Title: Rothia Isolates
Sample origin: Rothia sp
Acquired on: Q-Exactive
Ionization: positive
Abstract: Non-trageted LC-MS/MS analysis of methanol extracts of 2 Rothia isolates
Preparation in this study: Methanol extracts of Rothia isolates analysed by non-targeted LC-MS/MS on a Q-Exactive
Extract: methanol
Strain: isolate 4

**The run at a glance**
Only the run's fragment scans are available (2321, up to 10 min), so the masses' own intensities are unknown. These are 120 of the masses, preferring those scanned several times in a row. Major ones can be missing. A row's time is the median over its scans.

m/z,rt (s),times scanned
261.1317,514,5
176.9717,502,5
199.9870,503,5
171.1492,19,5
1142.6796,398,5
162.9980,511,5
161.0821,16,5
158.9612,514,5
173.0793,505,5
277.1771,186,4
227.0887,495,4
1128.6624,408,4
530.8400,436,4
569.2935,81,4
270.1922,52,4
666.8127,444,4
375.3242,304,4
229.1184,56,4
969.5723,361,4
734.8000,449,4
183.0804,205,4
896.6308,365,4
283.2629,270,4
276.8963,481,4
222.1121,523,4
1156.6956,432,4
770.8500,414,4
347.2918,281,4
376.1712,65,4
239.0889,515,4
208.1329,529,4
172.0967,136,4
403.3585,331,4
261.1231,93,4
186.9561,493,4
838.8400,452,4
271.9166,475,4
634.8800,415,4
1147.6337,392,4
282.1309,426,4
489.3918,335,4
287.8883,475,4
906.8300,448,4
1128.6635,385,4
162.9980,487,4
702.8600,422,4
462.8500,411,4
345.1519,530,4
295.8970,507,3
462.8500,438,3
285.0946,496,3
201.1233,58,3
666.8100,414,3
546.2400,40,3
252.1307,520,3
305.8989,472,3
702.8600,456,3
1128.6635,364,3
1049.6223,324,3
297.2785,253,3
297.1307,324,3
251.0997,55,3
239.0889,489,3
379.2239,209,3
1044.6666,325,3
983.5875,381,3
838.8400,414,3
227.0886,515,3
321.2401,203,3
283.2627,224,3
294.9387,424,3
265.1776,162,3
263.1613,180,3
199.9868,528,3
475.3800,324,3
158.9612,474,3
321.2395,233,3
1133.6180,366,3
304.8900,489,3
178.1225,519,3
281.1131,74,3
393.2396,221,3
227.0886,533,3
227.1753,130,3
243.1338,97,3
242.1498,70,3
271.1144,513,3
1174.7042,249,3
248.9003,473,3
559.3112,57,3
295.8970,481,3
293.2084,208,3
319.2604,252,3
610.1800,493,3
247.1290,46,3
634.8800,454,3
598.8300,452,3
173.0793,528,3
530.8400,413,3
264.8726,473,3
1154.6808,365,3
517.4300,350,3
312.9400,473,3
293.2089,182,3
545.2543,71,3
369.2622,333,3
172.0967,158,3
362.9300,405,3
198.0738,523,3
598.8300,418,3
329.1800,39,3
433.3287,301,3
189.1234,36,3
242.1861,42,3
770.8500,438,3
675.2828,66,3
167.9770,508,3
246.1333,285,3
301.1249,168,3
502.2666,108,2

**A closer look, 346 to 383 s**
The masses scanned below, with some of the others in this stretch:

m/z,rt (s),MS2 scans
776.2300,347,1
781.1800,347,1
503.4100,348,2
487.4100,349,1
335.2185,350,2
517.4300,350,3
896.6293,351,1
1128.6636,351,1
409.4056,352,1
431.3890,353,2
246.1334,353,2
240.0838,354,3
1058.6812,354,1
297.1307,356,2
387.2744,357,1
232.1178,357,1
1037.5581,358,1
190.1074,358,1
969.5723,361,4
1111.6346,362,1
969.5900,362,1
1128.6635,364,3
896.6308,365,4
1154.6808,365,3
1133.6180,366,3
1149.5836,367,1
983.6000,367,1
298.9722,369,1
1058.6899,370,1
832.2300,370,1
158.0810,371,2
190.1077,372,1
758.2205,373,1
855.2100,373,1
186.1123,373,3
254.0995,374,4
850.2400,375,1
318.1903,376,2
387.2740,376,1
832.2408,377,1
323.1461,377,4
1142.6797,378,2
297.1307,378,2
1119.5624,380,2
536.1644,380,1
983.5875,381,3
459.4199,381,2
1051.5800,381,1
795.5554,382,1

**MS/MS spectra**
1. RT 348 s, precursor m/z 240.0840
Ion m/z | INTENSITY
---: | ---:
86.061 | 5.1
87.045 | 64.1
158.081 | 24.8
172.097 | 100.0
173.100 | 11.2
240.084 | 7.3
Ion C9H15NNaO5+, likely [M+Na]+ of C9H15NO5; structure open. Confidence 0.91. Class: Carboxylic acids and derivatives. This ion alone may not settle the call.
Fragment ions: 86.061 C4H8NO+; 87.045 C4H7O2+; 158.081 C7H12NO3+ (C2H3NaO2 lost); 172.097 C8H14NO3+ (CHNaO2 lost); 240.084 C9H15NNaO5+ (precursor)

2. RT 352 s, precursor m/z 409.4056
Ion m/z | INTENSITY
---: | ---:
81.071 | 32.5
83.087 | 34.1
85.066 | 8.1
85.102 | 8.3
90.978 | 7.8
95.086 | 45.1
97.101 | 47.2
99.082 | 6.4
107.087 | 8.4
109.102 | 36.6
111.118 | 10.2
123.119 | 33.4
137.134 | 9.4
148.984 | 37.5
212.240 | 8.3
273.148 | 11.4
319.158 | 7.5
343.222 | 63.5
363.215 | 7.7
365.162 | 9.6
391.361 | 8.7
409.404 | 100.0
Small ions: 97.101 C7H13+, 95.086 C7H11+.

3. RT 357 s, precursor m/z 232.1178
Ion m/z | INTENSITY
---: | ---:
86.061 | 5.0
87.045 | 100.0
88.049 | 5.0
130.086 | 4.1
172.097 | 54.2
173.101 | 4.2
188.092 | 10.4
Ion C10H18NO5+, likely [M+H]+ of C10H17NO5; structure open. Confidence 0.98. Class: Carboxylic acids and derivatives.
Ranked candidates for C10H17NO5 [M+H]+: 2-[acetyl(2-acetyloxyethyl)amino]ethyl acetate, CC(=O)OCCN(CCOC(C)=O)C(C)=O 0.32; other 0.68
Fragment ions: 86.061 C4H8NO+; 87.045 C4H7O2+; 130.086 C6H12NO2+; 172.097 C8H14NO3+ (C2H4O2 lost); 188.092 C8H14NO4+ (C2H4O lost)

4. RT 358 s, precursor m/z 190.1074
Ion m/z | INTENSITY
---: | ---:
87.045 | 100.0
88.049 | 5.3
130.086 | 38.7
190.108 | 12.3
Ion formula C8H16NO4+; adduct and structure open. Confidence 1.00.
Fragment ions: 87.045 C4H7O2+; 130.086 C6H12NO2+ (C2H4O2 lost); 190.108 C8H16NO4+ (precursor)

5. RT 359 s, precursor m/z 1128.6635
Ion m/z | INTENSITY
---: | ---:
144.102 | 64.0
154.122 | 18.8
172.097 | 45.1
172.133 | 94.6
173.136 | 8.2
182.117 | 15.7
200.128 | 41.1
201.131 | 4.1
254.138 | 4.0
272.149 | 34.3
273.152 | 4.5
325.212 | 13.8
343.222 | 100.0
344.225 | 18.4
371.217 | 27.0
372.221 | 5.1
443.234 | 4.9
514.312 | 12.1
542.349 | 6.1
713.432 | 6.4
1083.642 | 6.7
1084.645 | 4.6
[M+NH4]+, C54H90N6O18, CC1OC(=O)C(C(C)C)NC(=O)C(C(C)C)OC(=O)C(C(C)C)NC(=O)C(C)OC(=O)C(C(C)C)NC(=O)C(C(C)C)OC(=O)C(C(C)C)NC(=O)C(C)OC(=O)C(C(C)C)NC(=O)C(C(C)C)OC(=O)C(C(C)C)NC1=O, valinomycin [level 2]. Compound class: Peptidomimetics.
Fragment ions: 144.102 C7H14NO2+; 154.122 C9H16NO+; 172.097 C8H14NO3+; 172.133 C9H18NO2+; 182.117 C10H16NO2+; 200.128 C10H18NO3+; 254.138 C13H20NO4+; 272.149 C13H22NO5+; 325.212 C17H29N2O4+; 343.222 C17H31N2O5+; 371.217 C18H31N2O6+; 1083.642 C53H91N6O17+ (CH3NO lost)

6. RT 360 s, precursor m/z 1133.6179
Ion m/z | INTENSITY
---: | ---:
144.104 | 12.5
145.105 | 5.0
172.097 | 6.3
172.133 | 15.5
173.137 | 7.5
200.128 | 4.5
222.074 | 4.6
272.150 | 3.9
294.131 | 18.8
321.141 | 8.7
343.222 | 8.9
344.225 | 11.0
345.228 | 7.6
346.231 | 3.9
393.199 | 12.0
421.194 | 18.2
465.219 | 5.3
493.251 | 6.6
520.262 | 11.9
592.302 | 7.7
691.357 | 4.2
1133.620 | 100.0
Appears at about the same time as scan 5, and the two masses fit one molecule, C54H90N6O18, as [M+NH4]+ there and [M+Na]+ here. That would make the ion C54H90N6NaO18+.
Ranked candidates for C54H90N6O18 [M+Na]+: valinomycin, CC1OC(=O)C(C(C)C)N=C(O)C(C(C)C)OC(=O)C(C(C)C)N=C(O)C(C)OC(=O)C(C(C)C)N=C(O)C(C(C)C)OC(=O)C(C(C)C)N=C(O)C(C)OC(=O)C(C(C)C)N=C(O)C(C(C)C)OC(=O)C(C(C)C)N=C1O 0.11; CC1OC(=O)C(C(C)C)NC(=O)C(C(C)C)NC(=O)C(C(C)C)OC(=O)C(C)OC(=O)C(C(C)C)NC(=O)C(C(C)C)OC(=O)C(C(C)C)NC(=O)C(C)OC(=O)C(C(C)C)NC(=O)C(C(C)C)OC(=O)C(C(C)C)NC1=O 0.04; CC1NC(=O)C(C(C)C)OC(=O)C(C(C)C)NC(=O)C(C(C)C)OC(=O)C(C)NC(=O)C(C(C)C)OC(=O)C(C(C)C)NC(=O)C(C(C)C)OC(=O)C(C)NC(=O)C(C(C)C)OC(=O)C(C(C)C)NC(=O)C(C(C)C)OC1=O (in silico) 0.03; other 0.82
Fragment ions: 172.097 C8H14NO3+; 172.133 C9H18NO2+; 200.128 C10H18NO3+; 222.074 C9H13NNaO4+; 344.225 C13H31N5NaO4+; 346.231 C14H33N3NaO5+; 1133.620 C54H90N6NaO18+ (precursor)

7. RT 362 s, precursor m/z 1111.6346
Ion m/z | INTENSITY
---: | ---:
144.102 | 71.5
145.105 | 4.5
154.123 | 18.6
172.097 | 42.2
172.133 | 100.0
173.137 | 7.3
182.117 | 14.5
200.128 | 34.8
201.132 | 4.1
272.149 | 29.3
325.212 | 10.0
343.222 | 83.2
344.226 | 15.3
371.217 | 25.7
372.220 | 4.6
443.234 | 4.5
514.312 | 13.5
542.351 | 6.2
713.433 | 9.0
Appears at about the same time as scan 5, and together they fit one molecule, C54H90N6O18, as [M+NH4]+ there and [M+H]+ here. That would make the ion C54H91N6O18+.
Fragment ions: 144.102 C7H14NO2+; 154.123 C9H16NO+; 172.097 C8H14NO3+; 172.133 C9H18NO2+; 182.117 C10H16NO2+; 200.128 C10H18NO3+; 272.149 C13H22NO5+; 325.212 C17H29N2O4+; 343.222 C17H31N2O5+; 371.217 C18H31N2O6+

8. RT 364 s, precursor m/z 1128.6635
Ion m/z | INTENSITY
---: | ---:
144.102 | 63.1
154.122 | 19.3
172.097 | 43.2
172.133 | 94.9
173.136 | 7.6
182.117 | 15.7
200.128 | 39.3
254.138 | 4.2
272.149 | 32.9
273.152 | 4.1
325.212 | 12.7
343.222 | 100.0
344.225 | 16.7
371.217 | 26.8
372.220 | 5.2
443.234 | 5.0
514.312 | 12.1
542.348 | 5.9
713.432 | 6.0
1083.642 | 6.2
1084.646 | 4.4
Neutral formula C54H90N6O18 ([M+NH4]+); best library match valinomycin, SMILES O=C1OC(C(C)C)C(=O)NC(C(C)C)C(=O)OC(C)C(=O)NC(C(C)C)C(=O)OC(C(C)C)C(=O)NC(C(C)C)C(=O)OC(C)C(=O)NC(C(C)C)C(=O)OC(C(C)C)C(=O)NC(C(C)C)C(=O)OC(C)C(=O)NC1C(C)C. No standard was run, so an isomer is possible.
Fragment ions: 144.102 C7H14NO2+; 154.122 C9H16NO+; 172.097 C8H14NO3+; 172.133 C9H18NO2+; 182.117 C10H16NO2+; 200.128 C10H18NO3+; 254.138 C13H20NO4+; 272.149 C13H22NO5+; 325.212 C17H29N2O4+; 343.222 C17H31N2O5+; 371.217 C18H31N2O6+; 1083.642 C53H91N6O17+ (CH3NO lost)

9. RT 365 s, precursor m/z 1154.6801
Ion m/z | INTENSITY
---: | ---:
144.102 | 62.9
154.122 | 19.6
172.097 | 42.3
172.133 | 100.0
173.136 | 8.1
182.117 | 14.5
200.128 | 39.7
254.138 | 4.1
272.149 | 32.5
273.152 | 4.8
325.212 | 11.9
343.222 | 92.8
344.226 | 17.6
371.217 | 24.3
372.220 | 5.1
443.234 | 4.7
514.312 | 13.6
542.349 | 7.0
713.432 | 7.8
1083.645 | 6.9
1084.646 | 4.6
Ion C56H96N7O18+, likely [M+NH4]+ of C56H92N6O18; structure open. Confidence 0.84.
Fragment ions: 144.102 C7H14NO2+; 154.122 C9H16NO+; 172.097 C8H14NO3+; 172.133 C9H18NO2+; 182.117 C10H16NO2+; 200.128 C10H18NO3+; 254.138 C13H20NO4+; 272.149 C13H22NO5+; 343.222 C17H31N2O5+; 371.217 C18H31N2O6+; 1083.645 C53H91N6O17+ (C3H5NO lost)

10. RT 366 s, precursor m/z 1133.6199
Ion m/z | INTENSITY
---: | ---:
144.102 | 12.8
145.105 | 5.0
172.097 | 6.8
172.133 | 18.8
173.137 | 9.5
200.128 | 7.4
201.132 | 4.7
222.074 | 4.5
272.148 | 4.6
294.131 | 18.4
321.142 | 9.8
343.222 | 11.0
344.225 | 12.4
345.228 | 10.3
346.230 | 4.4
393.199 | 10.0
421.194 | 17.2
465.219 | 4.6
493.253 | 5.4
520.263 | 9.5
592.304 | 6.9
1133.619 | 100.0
Comes out with scan 5, and together they fit one molecule, C54H90N6O18, as [M+NH4]+ there and [M+Na]+ here. That would make the ion C54H90N6NaO18+.
Ranked candidates for C54H90N6O18 [M+Na]+: valinomycin, CC1OC(=O)C(C(C)C)N=C(O)C(C(C)C)OC(=O)C(C(C)C)N=C(O)C(C)OC(=O)C(C(C)C)N=C(O)C(C(C)C)OC(=O)C(C(C)C)N=C(O)C(C)OC(=O)C(C(C)C)N=C(O)C(C(C)C)OC(=O)C(C(C)C)N=C1O 0.11; CC1OC(=O)C(C(C)C)NC(=O)C(C(C)C)NC(=O)C(C(C)C)OC(=O)C(C)OC(=O)C(C(C)C)NC(=O)C(C(C)C)OC(=O)C(C(C)C)NC(=O)C(C)OC(=O)C(C(C)C)NC(=O)C(C(C)C)OC(=O)C(C(C)C)NC1=O 0.04; CC1NC(=O)C(C(C)C)OC(=O)C(C(C)C)NC(=O)C(C(C)C)OC(=O)C(C)NC(=O)C(C(C)C)OC(=O)C(C(C)C)NC(=O)C(C(C)C)OC(=O)C(C)NC(=O)C(C(C)C)OC(=O)C(C(C)C)NC(=O)C(C(C)C)OC1=O (in silico) 0.03; other 0.82
Fragment ions: 144.102 C7H14NO2+; 172.097 C8H14NO3+; 172.133 C9H18NO2+; 200.128 C10H18NO3+; 201.132 C6H18N4NaO2+; 344.225 C24H28N2+•; 1133.619 C54H90N6NaO18+ (precursor)

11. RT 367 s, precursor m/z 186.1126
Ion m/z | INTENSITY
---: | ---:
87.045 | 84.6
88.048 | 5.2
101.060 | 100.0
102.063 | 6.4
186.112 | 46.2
Ion formula C9H16NO3+; adduct and structure open. Confidence 0.99.
Fragment ions: 87.045 C4H7O2+ (C5H9NO lost); 101.060 C5H9O2+ (C4H7NO lost); 186.112 C9H16NO3+ (precursor)

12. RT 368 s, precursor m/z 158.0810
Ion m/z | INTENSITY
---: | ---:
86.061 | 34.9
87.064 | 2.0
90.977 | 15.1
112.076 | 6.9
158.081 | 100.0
Ion formula C7H12NO3+; adduct and structure open. Confidence 1.00.
Fragment ions: 86.061 C4H8NO+ (C3H4O2 lost); 112.076 C6H10NO+ (CH2O2 lost); 158.081 C7H12NO3+ (precursor)

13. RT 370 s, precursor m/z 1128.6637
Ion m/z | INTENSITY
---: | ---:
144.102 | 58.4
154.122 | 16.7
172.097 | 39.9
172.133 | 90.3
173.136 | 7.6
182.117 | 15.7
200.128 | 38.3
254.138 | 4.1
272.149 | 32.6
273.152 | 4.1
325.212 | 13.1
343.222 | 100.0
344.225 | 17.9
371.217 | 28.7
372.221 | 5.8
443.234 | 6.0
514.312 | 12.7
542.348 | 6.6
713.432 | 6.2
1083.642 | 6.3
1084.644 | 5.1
Neutral formula C54H90N6O18 ([M+NH4]+); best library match valinomycin, SMILES CC1OC(=O)C(C(C)C)NC(=O)C(C(C)C)OC(=O)C(C(C)C)NC(=O)C(C)OC(=O)C(C(C)C)NC(=O)C(C(C)C)OC(=O)C(C(C)C)NC(=O)C(C)OC(=O)C(C(C)C)NC(=O)C(C(C)C)OC(=O)C(C(C)C)NC1=O.
Fragment ions: 144.102 C7H14NO2+; 154.122 C9H16NO+; 172.097 C8H14NO3+; 172.133 C9H18NO2+; 182.117 C10H16NO2+; 200.128 C10H18NO3+; 254.138 C13H20NO4+; 272.149 C13H22NO5+; 325.212 C17H29N2O4+; 343.222 C17H31N2O5+; 371.217 C18H31N2O6+; 1083.642 C53H91N6O17+ (CH3NO lost)

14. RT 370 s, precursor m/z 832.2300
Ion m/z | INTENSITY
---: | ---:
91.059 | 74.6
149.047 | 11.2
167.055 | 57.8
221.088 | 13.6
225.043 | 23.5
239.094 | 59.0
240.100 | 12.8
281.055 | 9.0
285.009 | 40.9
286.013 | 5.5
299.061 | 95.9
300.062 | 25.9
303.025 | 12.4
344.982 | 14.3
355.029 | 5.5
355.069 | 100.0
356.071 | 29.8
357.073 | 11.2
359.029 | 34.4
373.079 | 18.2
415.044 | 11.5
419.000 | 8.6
Reads as siloxane background ion. Confidence 0.95.

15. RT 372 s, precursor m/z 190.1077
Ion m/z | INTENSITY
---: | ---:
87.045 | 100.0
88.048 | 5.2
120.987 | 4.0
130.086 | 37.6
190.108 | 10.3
Ion formula C8H16NO4+; adduct and structure open. Confidence 0.97. Class: Carboxylic acids and derivatives.
Fragment ions: 87.045 C4H7O2+; 130.086 C6H12NO2+ (C2H4O2 lost); 190.108 C8H16NO4+ (precursor)

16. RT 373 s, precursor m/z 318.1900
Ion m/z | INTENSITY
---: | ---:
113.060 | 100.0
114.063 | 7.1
Ion C15H28NO6+, likely [M+NH4]+ of C15H24O6; structure open. Confidence 0.96.
Ranked candidates for C15H24O6 [M+NH4]+: 2-[2-(2-prop-2-enoyloxypropoxy)propoxy]propyl prop-2-enoate, C=CC(=O)OCC(C)OCC(C)OCC(C)OC(=O)C=C 0.23; C=CC(=O)OCC(C)OCC(C)OC(C)COC(=O)C=C 0.13; C=CC(=O)OC(C)COCC(C)OCC(C)OC(=O)C=C 0.08; C=CC(=O)OCC(C)OC(C)COCC(C)OC(=O)C=C 0.03; 3-[3-(3-prop-2-enoyloxypropoxy)propoxy]propyl prop-2-enoate, C=CC(=O)OCCCOCCCOCCCOC(=O)C=C 0.03; other 0.50
Fragment ions: 113.060 C6H9O2+

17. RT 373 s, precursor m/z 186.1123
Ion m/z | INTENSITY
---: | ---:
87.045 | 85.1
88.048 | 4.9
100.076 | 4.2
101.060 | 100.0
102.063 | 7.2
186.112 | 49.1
Ion formula C9H16NO3+; adduct and structure open. Confidence 0.99.
Fragment ions: 87.045 C4H7O2+ (C5H9NO lost); 100.076 C5H10NO+ (C4H6O2 lost); 101.060 C5H9O2+ (C4H7NO lost); 186.112 C9H16NO3+ (precursor)

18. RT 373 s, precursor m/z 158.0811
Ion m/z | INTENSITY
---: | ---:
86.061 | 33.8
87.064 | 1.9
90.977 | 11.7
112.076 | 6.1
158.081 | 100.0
Ion formula C7H12NO3+; adduct and structure open. Confidence 1.00.
Fragment ions: 86.061 C4H8NO+ (C3H4O2 lost); 112.076 C6H10NO+ (CH2O2 lost); 158.081 C7H12NO3+ (precursor)

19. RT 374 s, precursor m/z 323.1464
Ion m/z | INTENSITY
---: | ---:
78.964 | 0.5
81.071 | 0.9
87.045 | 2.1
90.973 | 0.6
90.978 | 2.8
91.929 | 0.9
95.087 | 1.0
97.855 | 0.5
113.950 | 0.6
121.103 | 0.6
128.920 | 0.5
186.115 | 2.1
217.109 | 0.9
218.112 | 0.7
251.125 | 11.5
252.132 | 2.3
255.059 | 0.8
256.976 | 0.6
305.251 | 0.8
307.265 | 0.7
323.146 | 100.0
Ion C15H24NaO6+, likely [M+Na]+ of C15H24O6; structure open. This ion alone may not settle the call. Confidence 0.91.
Fragment ions: 90.978 C3NaO2+; 251.125 C12H20NaO4+ (C3H4O2 lost); 323.146 C15H24NaO6+ (precursor)

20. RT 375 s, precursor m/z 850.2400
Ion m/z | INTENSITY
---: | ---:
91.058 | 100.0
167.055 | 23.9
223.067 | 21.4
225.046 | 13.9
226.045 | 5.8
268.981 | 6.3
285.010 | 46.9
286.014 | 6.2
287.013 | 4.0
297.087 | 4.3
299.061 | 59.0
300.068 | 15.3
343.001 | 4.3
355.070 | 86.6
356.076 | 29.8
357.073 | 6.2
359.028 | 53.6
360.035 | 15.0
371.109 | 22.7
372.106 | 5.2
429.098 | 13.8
Reads as siloxane background ion. Confidence 0.95.

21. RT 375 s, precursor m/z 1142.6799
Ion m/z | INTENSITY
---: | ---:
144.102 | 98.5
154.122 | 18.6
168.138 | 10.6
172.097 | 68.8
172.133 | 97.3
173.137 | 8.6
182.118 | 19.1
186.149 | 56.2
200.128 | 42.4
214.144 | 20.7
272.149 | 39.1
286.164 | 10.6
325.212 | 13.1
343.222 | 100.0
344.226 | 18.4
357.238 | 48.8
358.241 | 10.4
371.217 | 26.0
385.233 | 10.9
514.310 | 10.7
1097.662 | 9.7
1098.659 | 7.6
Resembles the [M+NH4]+ spectrum of valinomycin (CC1OC(=O)C(C(C)C)NC(=O)C(C(C)C)OC(=O)C(C(C)C)NC(=O)C(C)OC(=O)C(C(C)C)NC(=O)C(C(C)C)OC(=O)C(C(C)C)NC(=O)C(C)OC(=O)C(C(C)C)NC(=O)C(C(C)C)OC(=O)C(C(C)C)NC1=O, m/z 1128.6650); the precursor differs by +CH2. 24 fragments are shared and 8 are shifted. That gives C55H92N6O18 ([M+NH4]+). The link is tentative.
Fragment ions: 144.102 C7H14NO2+; 154.122 C9H16NO+; 168.138 C10H18NO+; 172.097 C8H14NO3+; 172.133 C9H18NO2+; 182.118 C10H16NO2+; 186.149 C10H20NO2+; 200.128 C10H18NO3+; 214.144 C11H20NO3+; 272.149 C13H22NO5+; 286.164 C14H24NO5+; 325.212 C17H29N2O4+; 343.222 C17H31N2O5+; 357.238 C18H33N2O5+; 371.217 C18H31N2O6+; 385.233 C19H33N2O6+; 1097.662 C54H93N6O17+ (CH3NO lost); 1098.659 C53H92N7O17+ (C2H4O lost)

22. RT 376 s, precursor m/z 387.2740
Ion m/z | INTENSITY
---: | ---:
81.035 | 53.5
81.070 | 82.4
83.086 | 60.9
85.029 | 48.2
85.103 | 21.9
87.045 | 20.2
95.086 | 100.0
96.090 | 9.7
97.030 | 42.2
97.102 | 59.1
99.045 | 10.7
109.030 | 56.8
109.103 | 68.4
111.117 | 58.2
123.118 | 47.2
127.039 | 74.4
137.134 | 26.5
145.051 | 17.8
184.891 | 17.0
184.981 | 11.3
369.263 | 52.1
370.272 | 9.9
Neutral losses: H2O to 369.263. Small ions: 145.051 C7H5N4+, 127.039 C6H7O3+, 111.117 C8H15+, 97.102 C7H13+, 95.086 C7H11+, 85.029 C4H5O2+, 83.086 C6H11+, 81.070 C6H9+.

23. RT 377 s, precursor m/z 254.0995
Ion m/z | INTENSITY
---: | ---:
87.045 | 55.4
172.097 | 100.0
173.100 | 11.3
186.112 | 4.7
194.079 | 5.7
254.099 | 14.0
[M+Na]+ of C10H17NO5; best candidate, uncertain: 2-[acetyl(2-acetyloxyethyl)amino]ethyl acetate, CC(=O)OCCN(CCOC(C)=O)C(C)=O. Confidence 0.65. Class: Carboxylic acids and derivatives.
Ranked candidates for C10H17NO5 [M+Na]+: 2-[acetyl(2-acetyloxyethyl)amino]ethyl acetate, CC(=O)OCCN(CCOC(C)=O)C(C)=O 0.65; other 0.35
Fragment ions: 87.045 C4H7O2+; 172.097 C8H14NO3+ (C2H3NaO2 lost); 186.112 C9H16NO3+ (CHNaO2 lost); 194.079 C8H13NNaO3+ (C2H4O2 lost); 254.099 C10H17NNaO5+ (precursor)

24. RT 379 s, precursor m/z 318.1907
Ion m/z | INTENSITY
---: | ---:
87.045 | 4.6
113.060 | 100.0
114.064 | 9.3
Ion C15H28NO6+, likely [M+NH4]+ of C15H24O6; structure open. Confidence 0.96.
Ranked candidates for C15H24O6 [M+NH4]+: 2-[2-(2-prop-2-enoyloxypropoxy)propoxy]propyl prop-2-enoate, C=CC(=O)OCC(C)OCC(C)OCC(C)OC(=O)C=C 0.23; C=CC(=O)OCC(C)OCC(C)OC(C)COC(=O)C=C 0.13; C=CC(=O)OC(C)COCC(C)OCC(C)OC(=O)C=C 0.08; C=CC(=O)OCC(C)OC(C)COCC(C)OC(=O)C=C 0.03; 3-[3-(3-prop-2-enoyloxypropoxy)propoxy]propyl prop-2-enoate, C=CC(=O)OCCCOCCCOCCCOC(=O)C=C 0.03; other 0.50
Fragment ions: 113.060 C6H9O2+

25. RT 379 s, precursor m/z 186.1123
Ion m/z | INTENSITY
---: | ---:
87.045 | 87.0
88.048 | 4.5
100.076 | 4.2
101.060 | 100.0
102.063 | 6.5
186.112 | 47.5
Ion formula C9H16NO3+; adduct and structure open. Confidence 0.99.
Fragment ions: 87.045 C4H7O2+ (C5H9NO lost); 100.076 C5H10NO+ (C4H6O2 lost); 101.060 C5H9O2+ (C4H7NO lost); 186.112 C9H16NO3+ (precursor)

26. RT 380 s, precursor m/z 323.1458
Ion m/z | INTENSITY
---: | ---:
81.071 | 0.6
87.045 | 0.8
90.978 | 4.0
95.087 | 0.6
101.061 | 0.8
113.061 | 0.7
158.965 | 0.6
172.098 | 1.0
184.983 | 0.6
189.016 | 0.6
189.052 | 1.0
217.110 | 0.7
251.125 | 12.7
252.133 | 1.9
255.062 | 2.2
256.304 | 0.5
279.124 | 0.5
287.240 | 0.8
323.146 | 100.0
Ion C15H24NaO6+, likely [M+Na]+ of C15H24O6; structure open. This ion alone may not settle the call. Confidence 0.91.
Fragment ions: 90.978 C3NaO2+; 189.052 C9H10NaO3+; 251.125 C12H20NaO4+ (C3H4O2 lost); 323.146 C15H24NaO6+ (precursor)

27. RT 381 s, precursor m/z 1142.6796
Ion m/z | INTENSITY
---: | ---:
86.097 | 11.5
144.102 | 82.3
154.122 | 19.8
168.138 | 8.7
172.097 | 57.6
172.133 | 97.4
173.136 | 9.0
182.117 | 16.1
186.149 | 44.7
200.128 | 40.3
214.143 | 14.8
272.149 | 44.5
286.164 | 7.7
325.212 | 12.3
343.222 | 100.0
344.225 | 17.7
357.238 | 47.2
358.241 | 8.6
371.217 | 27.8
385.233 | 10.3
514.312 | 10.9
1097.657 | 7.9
Level 3: related to the [M+NH4]+ ion of valinomycin, CC1OC(=O)C(C(C)C)NC(=O)C(C(C)C)OC(=O)C(C(C)C)NC(=O)C(C)OC(=O)C(C(C)C)NC(=O)C(C(C)C)OC(=O)C(C(C)C)NC(=O)C(C)OC(=O)C(C(C)C)NC(=O)C(C(C)C)OC(=O)C(C(C)C)NC1=O, with +CH2 (+14.0157 Da). 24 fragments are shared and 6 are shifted. Ion C55H96N7O18+, neutral C55H92N6O18. The formula is firmer than the structure.
Fragment ions: 86.097 C5H12N+; 144.102 C7H14NO2+; 154.122 C9H16NO+; 168.138 C10H18NO+; 172.097 C8H14NO3+; 172.133 C9H18NO2+; 182.117 C10H16NO2+; 186.149 C10H20NO2+; 200.128 C10H18NO3+; 214.143 C11H20NO3+; 272.149 C13H22NO5+; 286.164 C14H24NO5+; 325.212 C17H29N2O4+; 343.222 C17H31N2O5+; 357.238 C18H33N2O5+; 371.217 C18H31N2O6+; 385.233 C19H33N2O6+; 1097.657 C54H93N6O17+ (CH3NO lost)

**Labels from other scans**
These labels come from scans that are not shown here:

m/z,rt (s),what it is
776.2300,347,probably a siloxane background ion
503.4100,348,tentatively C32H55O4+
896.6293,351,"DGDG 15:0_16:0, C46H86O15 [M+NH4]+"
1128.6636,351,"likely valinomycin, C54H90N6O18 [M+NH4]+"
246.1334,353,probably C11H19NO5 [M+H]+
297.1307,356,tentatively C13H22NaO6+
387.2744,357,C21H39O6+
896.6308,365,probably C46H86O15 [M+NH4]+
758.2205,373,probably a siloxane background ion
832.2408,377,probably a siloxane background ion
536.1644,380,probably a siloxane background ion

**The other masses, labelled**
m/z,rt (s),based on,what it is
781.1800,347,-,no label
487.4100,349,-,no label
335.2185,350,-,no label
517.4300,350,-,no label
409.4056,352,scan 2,no label
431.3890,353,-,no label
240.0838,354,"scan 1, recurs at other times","probably C9H15NO5 [M+Na]+ (perhaps background, or a peak's tail)"
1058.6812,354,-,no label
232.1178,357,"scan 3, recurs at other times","probably C10H17NO5 [M+H]+ (perhaps background, or a peak's tail)"
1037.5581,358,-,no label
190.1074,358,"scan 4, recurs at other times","C8H16NO4+ (perhaps background, or a peak's tail)"
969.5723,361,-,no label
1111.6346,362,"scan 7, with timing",probably [M+H]+ of the molecule that gives 1128.6635 (putatively valinomycin)
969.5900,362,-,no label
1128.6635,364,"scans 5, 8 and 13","putatively valinomycin, C54H90N6O18 [M+NH4]+"
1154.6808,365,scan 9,probably C56H92N6O18 [M+NH4]+
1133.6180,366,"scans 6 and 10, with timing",probably [M+Na]+ of the molecule that gives 1128.6635 (putatively valinomycin)
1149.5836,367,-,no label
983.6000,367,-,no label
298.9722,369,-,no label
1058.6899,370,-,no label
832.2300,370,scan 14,probably a siloxane background ion
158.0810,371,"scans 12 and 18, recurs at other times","C7H12NO3+ (perhaps background, or a peak's tail)"
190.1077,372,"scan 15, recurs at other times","C8H16NO4+ (perhaps background, or a peak's tail)"
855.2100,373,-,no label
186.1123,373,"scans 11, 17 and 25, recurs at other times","C9H16NO3+ (perhaps background, or a peak's tail)"
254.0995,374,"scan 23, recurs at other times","tentatively 2-[acetyl(2-acetyloxyethyl)amino]ethyl acetate, C10H17NO5 [M+Na]+, usually a lab contaminant (perhaps background, or a peak's tail)"
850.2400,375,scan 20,probably a siloxane background ion
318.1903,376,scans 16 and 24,probably C15H24O6 [M+NH4]+
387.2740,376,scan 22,no label
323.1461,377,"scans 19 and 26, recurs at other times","probably C15H24O6 [M+Na]+ (perhaps background, or a peak's tail)"
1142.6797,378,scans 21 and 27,probably C55H92N6O18 [M+NH4]+
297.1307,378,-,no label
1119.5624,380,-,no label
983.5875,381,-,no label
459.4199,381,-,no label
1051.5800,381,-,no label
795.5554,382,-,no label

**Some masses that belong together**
- At 364 s, 3 masses probably come from one molecule, putatively valinomycin (C54H90N6O18): 1128.6635 [M+NH4]+, 1111.6346 [M+H]+ and 1133.6180 [M+Na]+.